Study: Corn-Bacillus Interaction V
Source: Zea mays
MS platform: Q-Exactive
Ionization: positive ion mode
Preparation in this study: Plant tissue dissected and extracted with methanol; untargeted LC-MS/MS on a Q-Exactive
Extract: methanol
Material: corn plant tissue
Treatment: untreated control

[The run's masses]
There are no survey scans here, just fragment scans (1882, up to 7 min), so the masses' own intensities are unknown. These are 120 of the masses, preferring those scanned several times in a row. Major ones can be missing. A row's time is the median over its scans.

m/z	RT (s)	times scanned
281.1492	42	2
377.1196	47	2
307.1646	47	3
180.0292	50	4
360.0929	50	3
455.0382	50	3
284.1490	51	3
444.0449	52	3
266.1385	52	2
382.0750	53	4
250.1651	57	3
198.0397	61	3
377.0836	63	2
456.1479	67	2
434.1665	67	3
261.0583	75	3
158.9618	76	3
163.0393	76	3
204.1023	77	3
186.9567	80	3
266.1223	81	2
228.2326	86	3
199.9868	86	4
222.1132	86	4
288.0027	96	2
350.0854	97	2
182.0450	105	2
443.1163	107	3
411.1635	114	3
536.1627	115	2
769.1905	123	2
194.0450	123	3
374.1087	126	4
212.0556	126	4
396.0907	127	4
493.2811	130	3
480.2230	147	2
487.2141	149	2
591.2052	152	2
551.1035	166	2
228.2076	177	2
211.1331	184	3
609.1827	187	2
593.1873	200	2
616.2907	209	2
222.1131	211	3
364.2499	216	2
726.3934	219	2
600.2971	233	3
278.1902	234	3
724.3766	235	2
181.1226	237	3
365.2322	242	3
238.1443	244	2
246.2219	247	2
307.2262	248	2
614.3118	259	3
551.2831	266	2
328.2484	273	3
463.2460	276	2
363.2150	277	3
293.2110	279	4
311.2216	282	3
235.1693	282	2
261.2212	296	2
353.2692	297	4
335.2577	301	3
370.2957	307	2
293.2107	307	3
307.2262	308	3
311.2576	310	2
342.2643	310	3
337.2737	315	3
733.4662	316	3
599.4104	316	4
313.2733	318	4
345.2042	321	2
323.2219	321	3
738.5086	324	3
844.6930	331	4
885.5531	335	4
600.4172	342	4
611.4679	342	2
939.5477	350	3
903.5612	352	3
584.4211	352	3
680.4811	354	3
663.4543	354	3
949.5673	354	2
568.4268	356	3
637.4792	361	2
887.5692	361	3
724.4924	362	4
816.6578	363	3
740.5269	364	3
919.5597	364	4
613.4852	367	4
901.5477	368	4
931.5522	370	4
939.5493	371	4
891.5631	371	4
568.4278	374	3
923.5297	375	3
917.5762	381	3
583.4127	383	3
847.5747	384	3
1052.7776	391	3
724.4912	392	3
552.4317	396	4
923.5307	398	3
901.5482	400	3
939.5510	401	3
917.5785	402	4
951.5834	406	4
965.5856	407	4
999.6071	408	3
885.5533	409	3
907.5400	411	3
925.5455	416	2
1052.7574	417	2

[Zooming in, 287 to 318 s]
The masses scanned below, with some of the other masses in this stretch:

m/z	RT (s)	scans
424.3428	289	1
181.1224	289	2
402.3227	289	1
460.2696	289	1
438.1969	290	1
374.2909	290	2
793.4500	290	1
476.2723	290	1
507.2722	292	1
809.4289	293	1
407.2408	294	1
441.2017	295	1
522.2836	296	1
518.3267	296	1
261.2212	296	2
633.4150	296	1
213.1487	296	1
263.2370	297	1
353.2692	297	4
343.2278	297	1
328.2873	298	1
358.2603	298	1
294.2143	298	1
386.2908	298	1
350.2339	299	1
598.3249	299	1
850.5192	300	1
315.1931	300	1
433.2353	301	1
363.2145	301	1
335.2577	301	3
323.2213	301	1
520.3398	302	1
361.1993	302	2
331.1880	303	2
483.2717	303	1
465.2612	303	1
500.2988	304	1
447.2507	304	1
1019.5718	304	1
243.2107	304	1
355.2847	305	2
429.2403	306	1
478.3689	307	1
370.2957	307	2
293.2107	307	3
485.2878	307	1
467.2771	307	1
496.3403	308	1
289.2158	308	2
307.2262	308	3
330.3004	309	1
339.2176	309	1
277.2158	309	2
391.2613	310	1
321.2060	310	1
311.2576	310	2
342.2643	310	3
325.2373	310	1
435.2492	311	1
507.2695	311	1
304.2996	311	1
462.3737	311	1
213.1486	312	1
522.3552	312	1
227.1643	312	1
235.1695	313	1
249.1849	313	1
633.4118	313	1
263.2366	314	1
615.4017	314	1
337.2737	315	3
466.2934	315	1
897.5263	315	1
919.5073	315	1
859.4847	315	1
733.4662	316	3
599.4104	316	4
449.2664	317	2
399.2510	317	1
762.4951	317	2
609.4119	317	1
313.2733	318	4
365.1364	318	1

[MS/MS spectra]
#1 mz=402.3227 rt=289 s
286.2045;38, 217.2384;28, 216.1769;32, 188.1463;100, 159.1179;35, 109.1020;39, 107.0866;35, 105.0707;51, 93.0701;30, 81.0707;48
Best ion formula, uncertain: C22H44NO5+. This scan alone may not settle the call.
Peaks:
- m/z 159.1179 C12H15+
- m/z 109.1020 C8H13+
- m/z 107.0866 C8H11+
- m/z 105.0707 C8H9+
- m/z 93.0701 C7H9+
- m/z 81.0707 C6H9+

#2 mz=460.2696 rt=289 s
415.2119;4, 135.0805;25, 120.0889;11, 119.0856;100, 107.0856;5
Likely formula C26H34O6 ([M+NH4]+, ion C26H38NO6+). This scan alone may not settle the call.
Peaks:
- m/z 415.2119 C24H31O6+ (C2H7N lost)
- m/z 135.0805 C9H11O+
- m/z 119.0856 C9H11+
- m/z 107.0856 C8H11+

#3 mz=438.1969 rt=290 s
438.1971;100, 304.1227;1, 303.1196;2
Best ion formula, uncertain: C24H30NaO6+. What was isolated is the M+1 isotope of that ion.

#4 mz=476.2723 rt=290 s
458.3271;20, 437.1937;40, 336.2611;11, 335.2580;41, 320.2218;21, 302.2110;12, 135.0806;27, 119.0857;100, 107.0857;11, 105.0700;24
Low-mass fragments fit 135.0806 C9H11O+, 119.0857 C9H11+, 107.0857 C8H11+, 105.0700 C8H9+.

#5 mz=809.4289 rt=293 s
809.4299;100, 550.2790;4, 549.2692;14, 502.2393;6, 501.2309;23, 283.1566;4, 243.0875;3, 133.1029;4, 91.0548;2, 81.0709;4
Low-mass fragments fit 91.0548 C7H7+.

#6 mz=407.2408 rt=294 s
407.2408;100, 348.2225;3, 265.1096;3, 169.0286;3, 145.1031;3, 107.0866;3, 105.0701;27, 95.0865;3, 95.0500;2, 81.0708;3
Best ion formula, uncertain: C21H36NaO6+.
Peaks:
- m/z 407.2408 precursor
- m/z 107.0866 C8H11+
- m/z 105.0701 C8H9+
- m/z 95.0865 C7H11+
- m/z 95.0500 C6H7O+
- m/z 81.0708 C6H9+

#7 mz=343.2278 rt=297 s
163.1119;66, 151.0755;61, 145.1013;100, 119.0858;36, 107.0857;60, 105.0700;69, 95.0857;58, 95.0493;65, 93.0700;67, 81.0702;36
Ranked ion formulas (unconfirmed): C22H31O3+ 0.74. If C22H31O3+: fragment formulas: 163.1119 C11H15O+, 151.0755 C9H11O2+, 145.1013 C11H13+, 119.0858 C9H11+, 107.0857 C8H11+, 105.0700 C8H9+, 95.0857 C7H11+, 95.0493 C6H7O+, 93.0700 C7H9+, 81.0702 C6H9+.

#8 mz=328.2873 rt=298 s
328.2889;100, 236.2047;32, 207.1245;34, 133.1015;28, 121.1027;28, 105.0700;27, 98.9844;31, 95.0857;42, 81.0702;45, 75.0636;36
Low-mass fragments fit 105.0700 C8H9+, 95.0857 C7H11+, 81.0702 C6H9+.

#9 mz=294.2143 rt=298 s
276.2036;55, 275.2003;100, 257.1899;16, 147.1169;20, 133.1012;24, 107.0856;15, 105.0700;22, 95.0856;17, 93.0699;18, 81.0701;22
Likely formula C18H28O3 ([M+H]+, ion C18H29O3+). What was isolated is the M+1 isotope of that ion.

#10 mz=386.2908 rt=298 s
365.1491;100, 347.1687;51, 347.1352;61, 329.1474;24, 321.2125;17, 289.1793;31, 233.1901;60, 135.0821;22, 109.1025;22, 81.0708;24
Best ion formula, uncertain: C21H40NO5+. This scan alone may not settle the call. Some main peaks are unassigned, so the spectrum may be mixed.

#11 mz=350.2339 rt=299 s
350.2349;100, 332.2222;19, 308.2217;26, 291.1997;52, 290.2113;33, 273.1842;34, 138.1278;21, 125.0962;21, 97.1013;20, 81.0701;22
Composition C20H32NO4+; not identified further.
Peaks:
- m/z 350.2349 precursor
- m/z 332.2222 C20H30NO3+ (H2O lost)
- m/z 308.2217 C18H30NO3+ (C2H2O lost)
- m/z 290.2113 C18H28NO2+ (C2H4O2 lost)
- m/z 273.1842 C18H25O2+ (C2H7NO2 lost)
- m/z 138.1278 C9H16N+
- m/z 125.0962 C8H13O+
- m/z 97.1013 C7H13+
- m/z 81.0701 C6H9+

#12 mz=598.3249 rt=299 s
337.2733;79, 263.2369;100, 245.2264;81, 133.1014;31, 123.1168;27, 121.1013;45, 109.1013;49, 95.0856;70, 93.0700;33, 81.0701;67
A weak lead: SQMG 18:2, C27H48O11S, [M+NH4]+.
Peaks:
- m/z 337.2733 C21H37O3+
- m/z 263.2369 C18H31O+
- m/z 245.2264 C18H29+
- m/z 133.1014 C10H13+
- m/z 123.1168 C9H15+
- m/z 121.1013 C9H13+
- m/z 109.1013 C8H13+
- m/z 95.0856 C7H11+
- m/z 93.0700 C7H9+
- m/z 81.0701 C6H9+

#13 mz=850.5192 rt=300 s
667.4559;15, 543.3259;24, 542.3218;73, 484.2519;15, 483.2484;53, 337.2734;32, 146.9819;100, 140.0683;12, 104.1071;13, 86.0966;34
Low-mass fragments fit 104.1071 C5H14NO+, 86.0966 C5H12N+.

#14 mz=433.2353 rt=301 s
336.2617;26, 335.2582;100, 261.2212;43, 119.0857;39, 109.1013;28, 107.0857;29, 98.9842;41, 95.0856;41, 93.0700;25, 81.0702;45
Likely formula C21H37O7P ([M+H]+, ion C21H38O7P+). Likely class: Glycerophospholipids.
Peaks:
- m/z 335.2582 C21H35O3+ (H3PO4 lost)
- m/z 261.2212 C18H29O+ (C3H9O6P lost)
- m/z 119.0857 C9H11+
- m/z 109.1013 C8H13+
- m/z 107.0857 C8H11+
- m/z 98.9842 H4O4P+
- m/z 95.0856 C7H11+
- m/z 93.0700 C7H9+
- m/z 81.0702 C6H9+

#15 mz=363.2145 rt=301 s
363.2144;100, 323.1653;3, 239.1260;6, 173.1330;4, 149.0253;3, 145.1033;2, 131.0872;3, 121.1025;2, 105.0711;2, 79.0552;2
Best ion formula, uncertain: C19H32NaO5+.

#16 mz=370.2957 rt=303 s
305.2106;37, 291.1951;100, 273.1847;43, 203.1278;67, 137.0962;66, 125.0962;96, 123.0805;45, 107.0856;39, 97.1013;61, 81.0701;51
Best ion formula, uncertain: C21H40NO4+.
Peaks:
- m/z 203.1278 C10H19O4+ (C11H21N lost)
- m/z 137.0962 C9H13O+
- m/z 125.0962 C8H13O+
- m/z 123.0805 C8H11O+
- m/z 107.0856 C8H11+
- m/z 97.1013 C7H13+
- m/z 81.0701 C6H9+
Candidates for C21H36O4 [M+NH4]+, with the chance of each:
- 10-O-but-3-yn-2-yl 1-O-heptyl decanedioate, C#CC(C)OC(=O)CCCCCCCCC(=O)OCCCCCCC, p=0.10
- none of these, p=0.90

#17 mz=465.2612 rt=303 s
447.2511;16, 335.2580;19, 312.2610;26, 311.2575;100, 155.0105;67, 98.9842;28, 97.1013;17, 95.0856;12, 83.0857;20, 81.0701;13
Best ion formula, uncertain: C22H42O8P+. Likely class: Glycerophospholipids.
Peaks:
- m/z 447.2511 C22H40O7P+ (H2O lost)
- m/z 335.2580 C21H35O3+
- m/z 311.2575 C19H35O3+ (C3H7O5P lost)
- m/z 155.0105 C3H8O5P+
- m/z 98.9842 H4O4P+
- m/z 97.1013 C7H13+
- m/z 95.0856 C7H11+
- m/z 83.0857 C6H11+
- m/z 81.0701 C6H9+

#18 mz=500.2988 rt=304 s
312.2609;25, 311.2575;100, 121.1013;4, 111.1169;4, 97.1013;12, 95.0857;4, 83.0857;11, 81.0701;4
Likely formula C22H43O9P ([M+NH4]+, ion C22H47NO9P+). Likely class: Glycerophospholipids.
Peaks:
- m/z 311.2575 C19H35O3+
- m/z 111.1169 C8H15+
- m/z 97.1013 C7H13+
- m/z 95.0857 C7H11+
- m/z 83.0857 C6H11+
- m/z 81.0701 C6H9+

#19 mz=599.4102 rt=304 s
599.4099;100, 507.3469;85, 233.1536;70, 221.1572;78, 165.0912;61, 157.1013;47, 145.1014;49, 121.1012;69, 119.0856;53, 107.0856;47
Best ion formula, uncertain: C40H55O4+.
Peaks:
- m/z 599.4099 precursor
- m/z 507.3469 C33H47O4+ (C7H8 lost)
- m/z 233.1536 C15H21O2+
- m/z 165.0912 C10H13O2+
- m/z 157.1013 C12H13+
- m/z 145.1014 C11H13+
- m/z 121.1012 C9H13+
- m/z 119.0856 C9H11+
- m/z 107.0856 C8H11+

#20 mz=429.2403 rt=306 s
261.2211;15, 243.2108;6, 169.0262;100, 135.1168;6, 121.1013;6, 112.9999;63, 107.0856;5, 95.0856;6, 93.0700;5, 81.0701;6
Ranked ion formulas (unconfirmed): C22H38O6P+ 0.80; C27H34NaO3+ 0.10. If right, neutral C22H37O6P, [M+H]+. If C22H38O6P+: peaks explained: 261.2211 C18H29O+, 243.2108 C18H27+, 169.0262 C4H10O5P+, 135.1168 C10H15+, 121.1013 C9H13+, 112.9999 CH6O4P+, 107.0856 C8H11+, 95.0856 C7H11+, 93.0700 C7H9+, 81.0701 C6H9+.

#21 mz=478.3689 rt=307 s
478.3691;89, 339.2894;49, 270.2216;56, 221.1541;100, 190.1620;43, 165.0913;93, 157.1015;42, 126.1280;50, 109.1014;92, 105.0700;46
Ranked ion formulas (unconfirmed): C32H48NO2+ 0.62. If C32H48NO2+: assigned product ions: 270.2216 C19H28N+, 221.1541 C14H21O2+, 165.0913 C10H13O2+, 157.1015 C12H13+, 126.1280 C8H16N+, 109.1014 C8H13+, 105.0700 C8H9+.

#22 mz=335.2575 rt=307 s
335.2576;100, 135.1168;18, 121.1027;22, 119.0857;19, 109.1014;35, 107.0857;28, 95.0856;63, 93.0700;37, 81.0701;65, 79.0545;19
A weak lead: MG 18:3, C21H36O4, [M+H-H2O]+.
Peaks:
- m/z 335.2576 precursor
- m/z 135.1168 C10H15+
- m/z 119.0857 C9H11+
- m/z 109.1014 C8H13+
- m/z 107.0857 C8H11+
- m/z 95.0856 C7H11+
- m/z 93.0700 C7H9+
- m/z 81.0701 C6H9+
- m/z 79.0545 C6H7+

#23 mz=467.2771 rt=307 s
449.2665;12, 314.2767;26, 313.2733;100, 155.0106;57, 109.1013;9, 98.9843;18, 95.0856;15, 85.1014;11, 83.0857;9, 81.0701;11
Best ion formula, uncertain: C22H44O8P+.
Peaks:
- m/z 449.2665 C22H42O7P+ (H2O lost)
- m/z 313.2733 C19H37O3+ (C3H7O5P lost)
- m/z 155.0106 C3H8O5P+
- m/z 109.1013 C8H13+
- m/z 98.9843 H4O4P+
- m/z 95.0856 C7H11+
- m/z 85.1014 C6H13+
- m/z 83.0857 C6H11+
- m/z 81.0701 C6H9+

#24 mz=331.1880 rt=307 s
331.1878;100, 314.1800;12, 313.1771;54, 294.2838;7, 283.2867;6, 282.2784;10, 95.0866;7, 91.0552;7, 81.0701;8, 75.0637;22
Best ion formula, uncertain: C18H28NaO4+. This scan alone may not settle the call.
Peaks:
- m/z 331.1878 precursor
- m/z 313.1771 C18H26NaO3+ (H2O lost)
- m/z 95.0866 C7H11+
- m/z 91.0552 C7H7+
- m/z 81.0701 C6H9+

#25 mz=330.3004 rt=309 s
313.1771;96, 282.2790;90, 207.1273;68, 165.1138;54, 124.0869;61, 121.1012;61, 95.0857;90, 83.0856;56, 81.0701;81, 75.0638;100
Low-mass fragments fit 124.0869 C6H10N3+, 121.1012 C9H13+, 95.0857 C7H11+, 83.0856 C6H11+, 81.0701 C6H9+.

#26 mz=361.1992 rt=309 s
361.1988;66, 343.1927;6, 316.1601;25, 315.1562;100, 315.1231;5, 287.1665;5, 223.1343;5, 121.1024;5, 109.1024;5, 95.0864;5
Best ion formula, uncertain: C19H30NaO5+. Another ion of the same compound would help confirm this.
Peaks:
- m/z 361.1988 precursor
- m/z 315.1562 C17H24NaO4+ (C2H6O lost)
- m/z 95.0864 C7H11+

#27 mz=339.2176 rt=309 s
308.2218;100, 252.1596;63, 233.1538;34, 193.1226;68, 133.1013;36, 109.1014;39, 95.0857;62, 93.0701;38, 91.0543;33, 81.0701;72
Likely formula C19H30O5 ([M+H]+, ion C19H31O5+).
Peaks:
- m/z 233.1538 C15H21O2+ (C4H10O3 lost)
- m/z 193.1226 C12H17O2+ (C7H14O3 lost)
- m/z 133.1013 C10H13+
- m/z 109.1014 C8H13+
- m/z 95.0857 C7H11+
- m/z 93.0701 C7H9+
- m/z 91.0543 C7H7+
- m/z 81.0701 C6H9+

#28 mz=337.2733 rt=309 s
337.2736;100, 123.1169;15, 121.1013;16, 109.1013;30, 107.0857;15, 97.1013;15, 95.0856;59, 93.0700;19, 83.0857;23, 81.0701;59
A weak lead: MG 18:2, C21H38O4, [M+H-H2O]+.
Peaks:
- m/z 337.2736 precursor
- m/z 123.1169 C9H15+
- m/z 121.1013 C9H13+
- m/z 109.1013 C8H13+
- m/z 107.0857 C8H11+
- m/z 97.1013 C7H13+
- m/z 95.0856 C7H11+
- m/z 93.0700 C7H9+
- m/z 83.0857 C6H11+
- m/z 81.0701 C6H9+

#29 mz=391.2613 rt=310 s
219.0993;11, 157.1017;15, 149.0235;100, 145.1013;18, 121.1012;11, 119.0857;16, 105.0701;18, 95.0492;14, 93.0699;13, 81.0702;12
Ranked ion formulas (unconfirmed): C20H40O5P+ 0.37; C22H35N2O4+ 0.17. Low-mass fragments fit 157.1017 C12H13+, 145.1013 C11H13+, 121.1012 C9H13+, 119.0857 C9H11+, 105.0701 C8H9+, 95.0492 C6H7O+, 93.0699 C7H9+, 81.0702 C6H9+.

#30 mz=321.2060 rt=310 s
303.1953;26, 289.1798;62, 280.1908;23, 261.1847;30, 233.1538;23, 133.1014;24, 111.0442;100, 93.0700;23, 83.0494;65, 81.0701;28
A weak lead: FA 18:5;O2 methyl ester, C19H28O4, [M+H]+.
Peaks:
- m/z 303.1953 C19H27O3+ (H2O lost)
- m/z 289.1798 C18H25O3+ (CH4O lost)
- m/z 261.1847 C17H25O2+ (C2H4O2 lost)
- m/z 233.1538 C15H21O2+ (C4H8O2 lost)
- m/z 133.1014 C10H13+ (C9H16O4 lost)
- m/z 111.0442 C6H7O2+
- m/z 93.0700 C7H9+
- m/z 83.0494 C5H7O+
- m/z 81.0701 C6H9+

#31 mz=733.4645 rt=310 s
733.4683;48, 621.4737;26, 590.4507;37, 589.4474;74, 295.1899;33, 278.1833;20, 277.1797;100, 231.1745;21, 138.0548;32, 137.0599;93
Ranked ion formulas (unconfirmed): C40H65N2O10+ 0.22.

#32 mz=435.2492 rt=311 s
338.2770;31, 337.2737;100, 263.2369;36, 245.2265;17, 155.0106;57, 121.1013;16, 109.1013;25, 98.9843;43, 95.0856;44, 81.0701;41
A weak lead: LPA 18:2, C21H39O7P, [M+H]+.
Peaks:
- m/z 337.2737 C21H37O3+ (H3PO4 lost)
- m/z 263.2369 C18H31O+ (C3H9O6P lost)
- m/z 245.2265 C18H29+
- m/z 155.0106 C3H8O5P+
- m/z 121.1013 C9H13+
- m/z 109.1013 C8H13+
- m/z 98.9843 H4O4P+
- m/z 95.0856 C7H11+
- m/z 81.0701 C6H9+

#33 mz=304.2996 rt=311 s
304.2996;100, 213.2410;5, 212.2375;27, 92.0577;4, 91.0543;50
Likely Benzododecinium, CCCCCCCCCCCC[N+](C)(C)Cc1ccccc1 or a close isomer (C21H38N, [M]+). Likely class: Benzene and substituted derivatives.
Peaks:
- m/z 304.2996 precursor
- m/z 212.2375 C14H30N+ (C7H8 lost)
- m/z 91.0543 C7H7+

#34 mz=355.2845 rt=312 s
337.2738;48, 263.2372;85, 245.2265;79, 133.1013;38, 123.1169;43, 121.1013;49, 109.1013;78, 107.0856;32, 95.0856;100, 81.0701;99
Likely formula C21H38O4 ([M+H]+, ion C21H39O4+).
Peaks:
- m/z 337.2738 C21H37O3+ (H2O lost)
- m/z 263.2372 C18H31O+ (C3H8O3 lost)
- m/z 245.2265 C18H29+
- m/z 133.1013 C10H13+
- m/z 123.1169 C9H15+
- m/z 121.1013 C9H13+
- m/z 109.1013 C8H13+
- m/z 107.0856 C8H11+
- m/z 95.0856 C7H11+
- m/z 81.0701 C6H9+

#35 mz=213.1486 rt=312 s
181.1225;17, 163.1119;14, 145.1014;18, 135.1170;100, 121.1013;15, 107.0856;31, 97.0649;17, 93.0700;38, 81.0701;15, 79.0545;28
Likely formula C12H20O3 ([M+H]+, ion C12H21O3+).
Peaks:
- m/z 181.1225 C11H17O2+ (CH4O lost)
- m/z 163.1119 C11H15O+
- m/z 145.1014 C11H13+
- m/z 135.1170 C10H15+ (C2H6O3 lost)
- m/z 121.1013 C9H13+ (C3H8O3 lost)
- m/z 107.0856 C8H11+ (C4H10O3 lost)
- m/z 97.0649 C6H9O+ (C6H12O2 lost)
- m/z 93.0700 C7H9+ (C5H12O3 lost)
- m/z 81.0701 C6H9+ (C6H12O3 lost)
- m/z 79.0545 C6H7+ (C6H14O3 lost)

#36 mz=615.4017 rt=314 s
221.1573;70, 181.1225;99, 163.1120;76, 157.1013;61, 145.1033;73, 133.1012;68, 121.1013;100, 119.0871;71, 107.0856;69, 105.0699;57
Best ion formula, uncertain: C40H55O5+.
Peaks:
- m/z 181.1225 C11H17O2+
- m/z 163.1120 C11H15O+
- m/z 157.1013 C12H13+
- m/z 133.1012 C10H13+
- m/z 121.1013 C9H13+
- m/z 107.0856 C8H11+
- m/z 105.0699 C8H9+

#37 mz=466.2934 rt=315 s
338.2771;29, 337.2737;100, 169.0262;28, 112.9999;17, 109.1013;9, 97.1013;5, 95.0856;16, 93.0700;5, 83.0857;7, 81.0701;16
[M+NH4]+ of C22H41O7P; a weak lead is CCCCCC=CCC=CCCCCCCCC(=O)OCC(O)COP(=O)(O)OC or something close to it. Likely class: Glycerophospholipids.
Peaks:
- m/z 337.2737 C21H37O3+
- m/z 169.0262 C4H10O5P+
- m/z 112.9999 CH6O4P+
- m/z 109.1013 C8H13+
- m/z 97.1013 C7H13+
- m/z 95.0856 C7H11+
- m/z 93.0700 C7H9+
- m/z 83.0857 C6H11+
- m/z 81.0701 C6H9+

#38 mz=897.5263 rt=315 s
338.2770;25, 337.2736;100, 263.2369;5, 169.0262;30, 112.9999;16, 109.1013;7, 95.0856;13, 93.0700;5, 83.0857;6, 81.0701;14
Elutes with scan 37, and the two masses fit one molecule, C22H41O7P, as [M+NH4]+ there and [2M+H]+ here. The ion is then C44H83O14P2+.
Peaks:
- m/z 337.2736 C21H37O3+
- m/z 263.2369 C18H31O+
- m/z 169.0262 C4H10O5P+
- m/z 112.9999 CH6O4P+
- m/z 109.1013 C8H13+
- m/z 95.0856 C7H11+
- m/z 93.0700 C7H9+
- m/z 83.0857 C6H11+
- m/z 81.0701 C6H9+

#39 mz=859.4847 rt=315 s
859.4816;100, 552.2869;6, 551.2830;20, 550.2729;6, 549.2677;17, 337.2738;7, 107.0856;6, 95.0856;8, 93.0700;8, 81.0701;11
Low-mass fragments fit 107.0856 C8H11+, 95.0856 C7H11+, 93.0700 C7H9+, 81.0701 C6H9+.

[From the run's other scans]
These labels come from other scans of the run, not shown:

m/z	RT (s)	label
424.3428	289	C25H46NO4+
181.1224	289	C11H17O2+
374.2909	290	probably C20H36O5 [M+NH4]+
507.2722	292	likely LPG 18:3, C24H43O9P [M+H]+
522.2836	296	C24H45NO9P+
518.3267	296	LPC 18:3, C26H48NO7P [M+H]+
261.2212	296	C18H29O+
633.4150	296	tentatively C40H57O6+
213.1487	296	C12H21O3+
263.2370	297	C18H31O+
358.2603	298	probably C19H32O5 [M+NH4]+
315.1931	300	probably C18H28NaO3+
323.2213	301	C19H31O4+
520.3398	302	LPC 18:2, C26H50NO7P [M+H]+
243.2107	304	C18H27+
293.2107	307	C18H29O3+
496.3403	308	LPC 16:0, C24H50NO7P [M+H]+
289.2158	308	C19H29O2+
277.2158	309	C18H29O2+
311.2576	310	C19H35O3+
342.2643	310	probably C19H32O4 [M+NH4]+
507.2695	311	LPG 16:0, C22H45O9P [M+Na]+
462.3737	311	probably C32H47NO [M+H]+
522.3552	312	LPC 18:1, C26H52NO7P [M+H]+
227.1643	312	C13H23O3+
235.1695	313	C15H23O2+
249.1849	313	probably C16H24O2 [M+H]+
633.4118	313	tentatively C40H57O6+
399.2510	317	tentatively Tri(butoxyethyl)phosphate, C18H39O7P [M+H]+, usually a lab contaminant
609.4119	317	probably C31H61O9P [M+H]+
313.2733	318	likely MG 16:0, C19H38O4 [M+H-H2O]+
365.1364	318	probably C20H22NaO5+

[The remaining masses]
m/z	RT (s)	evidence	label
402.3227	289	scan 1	tentatively C22H44NO5+
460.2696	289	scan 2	probably C26H34O6 [M+NH4]+
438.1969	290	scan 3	perhaps an isotope peak of C24H30NaO6+
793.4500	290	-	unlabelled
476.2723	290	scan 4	unlabelled
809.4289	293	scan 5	unlabelled
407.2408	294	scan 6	tentatively C21H36NaO6+
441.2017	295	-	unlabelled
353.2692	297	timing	probably [M+H]+ of the molecule that gives 335.2577 (tentatively MG 18:3)
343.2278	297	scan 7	unlabelled
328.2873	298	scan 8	unlabelled
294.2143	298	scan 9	perhaps an isotope peak of C18H29O3+
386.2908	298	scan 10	tentatively C21H40NO5+ (the spectrum may be mixed)
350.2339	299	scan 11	C20H32NO4+
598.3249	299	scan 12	tentatively SQMG 18:2, C27H48O11S [M+NH4]+
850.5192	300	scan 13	unlabelled
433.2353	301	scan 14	probably C21H37O7P [M+H]+
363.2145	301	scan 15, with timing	probably [M+Na]+ of the molecule that gives 358.2603 (C19H32O5)
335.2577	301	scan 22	tentatively MG 18:3, C21H36O4 [M+H-H2O]+
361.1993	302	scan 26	tentatively C19H30NaO5+
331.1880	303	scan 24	tentatively C18H28NaO4+
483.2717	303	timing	probably [M+H]+ of the molecule that gives 500.2988 (C22H43O9P)
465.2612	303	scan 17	tentatively C22H42O8P+
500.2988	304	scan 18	probably C22H43O9P [M+NH4]+
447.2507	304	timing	probably [M+H-2H2O]+ of the molecule that gives 500.2988 (C22H43O9P)
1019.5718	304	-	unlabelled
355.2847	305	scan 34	probably C21H38O4 [M+H]+
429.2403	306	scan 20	unlabelled
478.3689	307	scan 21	unlabelled
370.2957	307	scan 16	tentatively C21H40NO4+
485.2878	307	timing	probably [M+H]+ of the molecule that gives 507.2695 (LPG 16:0)
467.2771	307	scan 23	tentatively C22H44O8P+
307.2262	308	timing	probably [M+H-H2O]+ of the molecule that gives 342.2643 (C19H32O4)
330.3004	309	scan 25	unlabelled
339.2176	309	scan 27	probably C19H30O5 [M+H]+
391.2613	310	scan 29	unlabelled
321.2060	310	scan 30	tentatively FA 18:5;O2 methyl ester, C19H28O4 [M+H]+
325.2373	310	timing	probably [M+H]+ of the molecule that gives 342.2643 (C19H32O4)
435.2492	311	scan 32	tentatively LPA 18:2, C21H39O7P [M+H]+
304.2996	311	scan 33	likely Benzododecinium or an isomer, C21H38N [M]+, usually a lab contaminant
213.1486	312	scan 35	probably C12H20O3 [M+H]+
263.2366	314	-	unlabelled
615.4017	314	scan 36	tentatively C40H55O5+
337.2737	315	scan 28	tentatively MG 18:2, C21H38O4 [M+H-H2O]+
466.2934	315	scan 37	tentatively CCCCCC=CCC=CCCCCCCCC(=O)OCC(O)COP(=O)(O)OC or an isomer, C22H41O7P [M+NH4]+
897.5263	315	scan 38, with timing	probably [2M+H]+ of the molecule that gives 466.2934 (tentatively CCCCCC=CCC=CCCCCCCCC(=O)OCC(O)COP(=O)(O)OC or an isomer)
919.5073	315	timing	probably [2M+Na]+ of the molecule that gives 466.2934 (tentatively CCCCCC=CCC=CCCCCCCCC(=O)OCC(O)COP(=O)(O)OC or an isomer)
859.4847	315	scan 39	unlabelled
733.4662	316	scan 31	unlabelled
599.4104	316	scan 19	tentatively C40H55O4+
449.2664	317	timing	probably [M+H]+ of the molecule that gives 466.2934 (tentatively CCCCCC=CCC=CCCCCCCCC(=O)OCC(O)COP(=O)(O)OC or an isomer)
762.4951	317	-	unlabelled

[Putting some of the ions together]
- At 298 s, 2 masses probably come from one molecule, C19H32O5: 358.2603 [M+NH4]+ and 363.2145 [M+Na]+.
- At 301 s, 2 masses probably come from one molecule, tentatively MG 18:3 (C21H36O4): 335.2577 [M+H-H2O]+ and 353.2692 [M+H]+.
- At 304 s, 3 masses probably come from one molecule, C22H43O9P: 500.2988 [M+NH4]+, 483.2717 [M+H]+ and 447.2507 [M+H-2H2O]+.
- At 310 s, 3 masses probably come from one molecule, C19H32O4: 342.2643 [M+NH4]+, 325.2373 [M+H]+ and 307.2262 [M+H-H2O]+.
- At 311 s, 2 masses probably come from one molecule, LPG 16:0 (C22H45O9P): 507.2695 [M+Na]+ and 485.2878 [M+H]+.
- At 315 s, 4 masses probably come from one molecule, tentatively CCCCCC=CCC=CCCCCCCCC(=O)OCC(O)COP(=O)(O)OC or an isomer (C22H41O7P): 466.2934 [M+NH4]+, 449.2664 [M+H]+, 897.5263 [2M+H]+ and 919.5073 [2M+Na]+.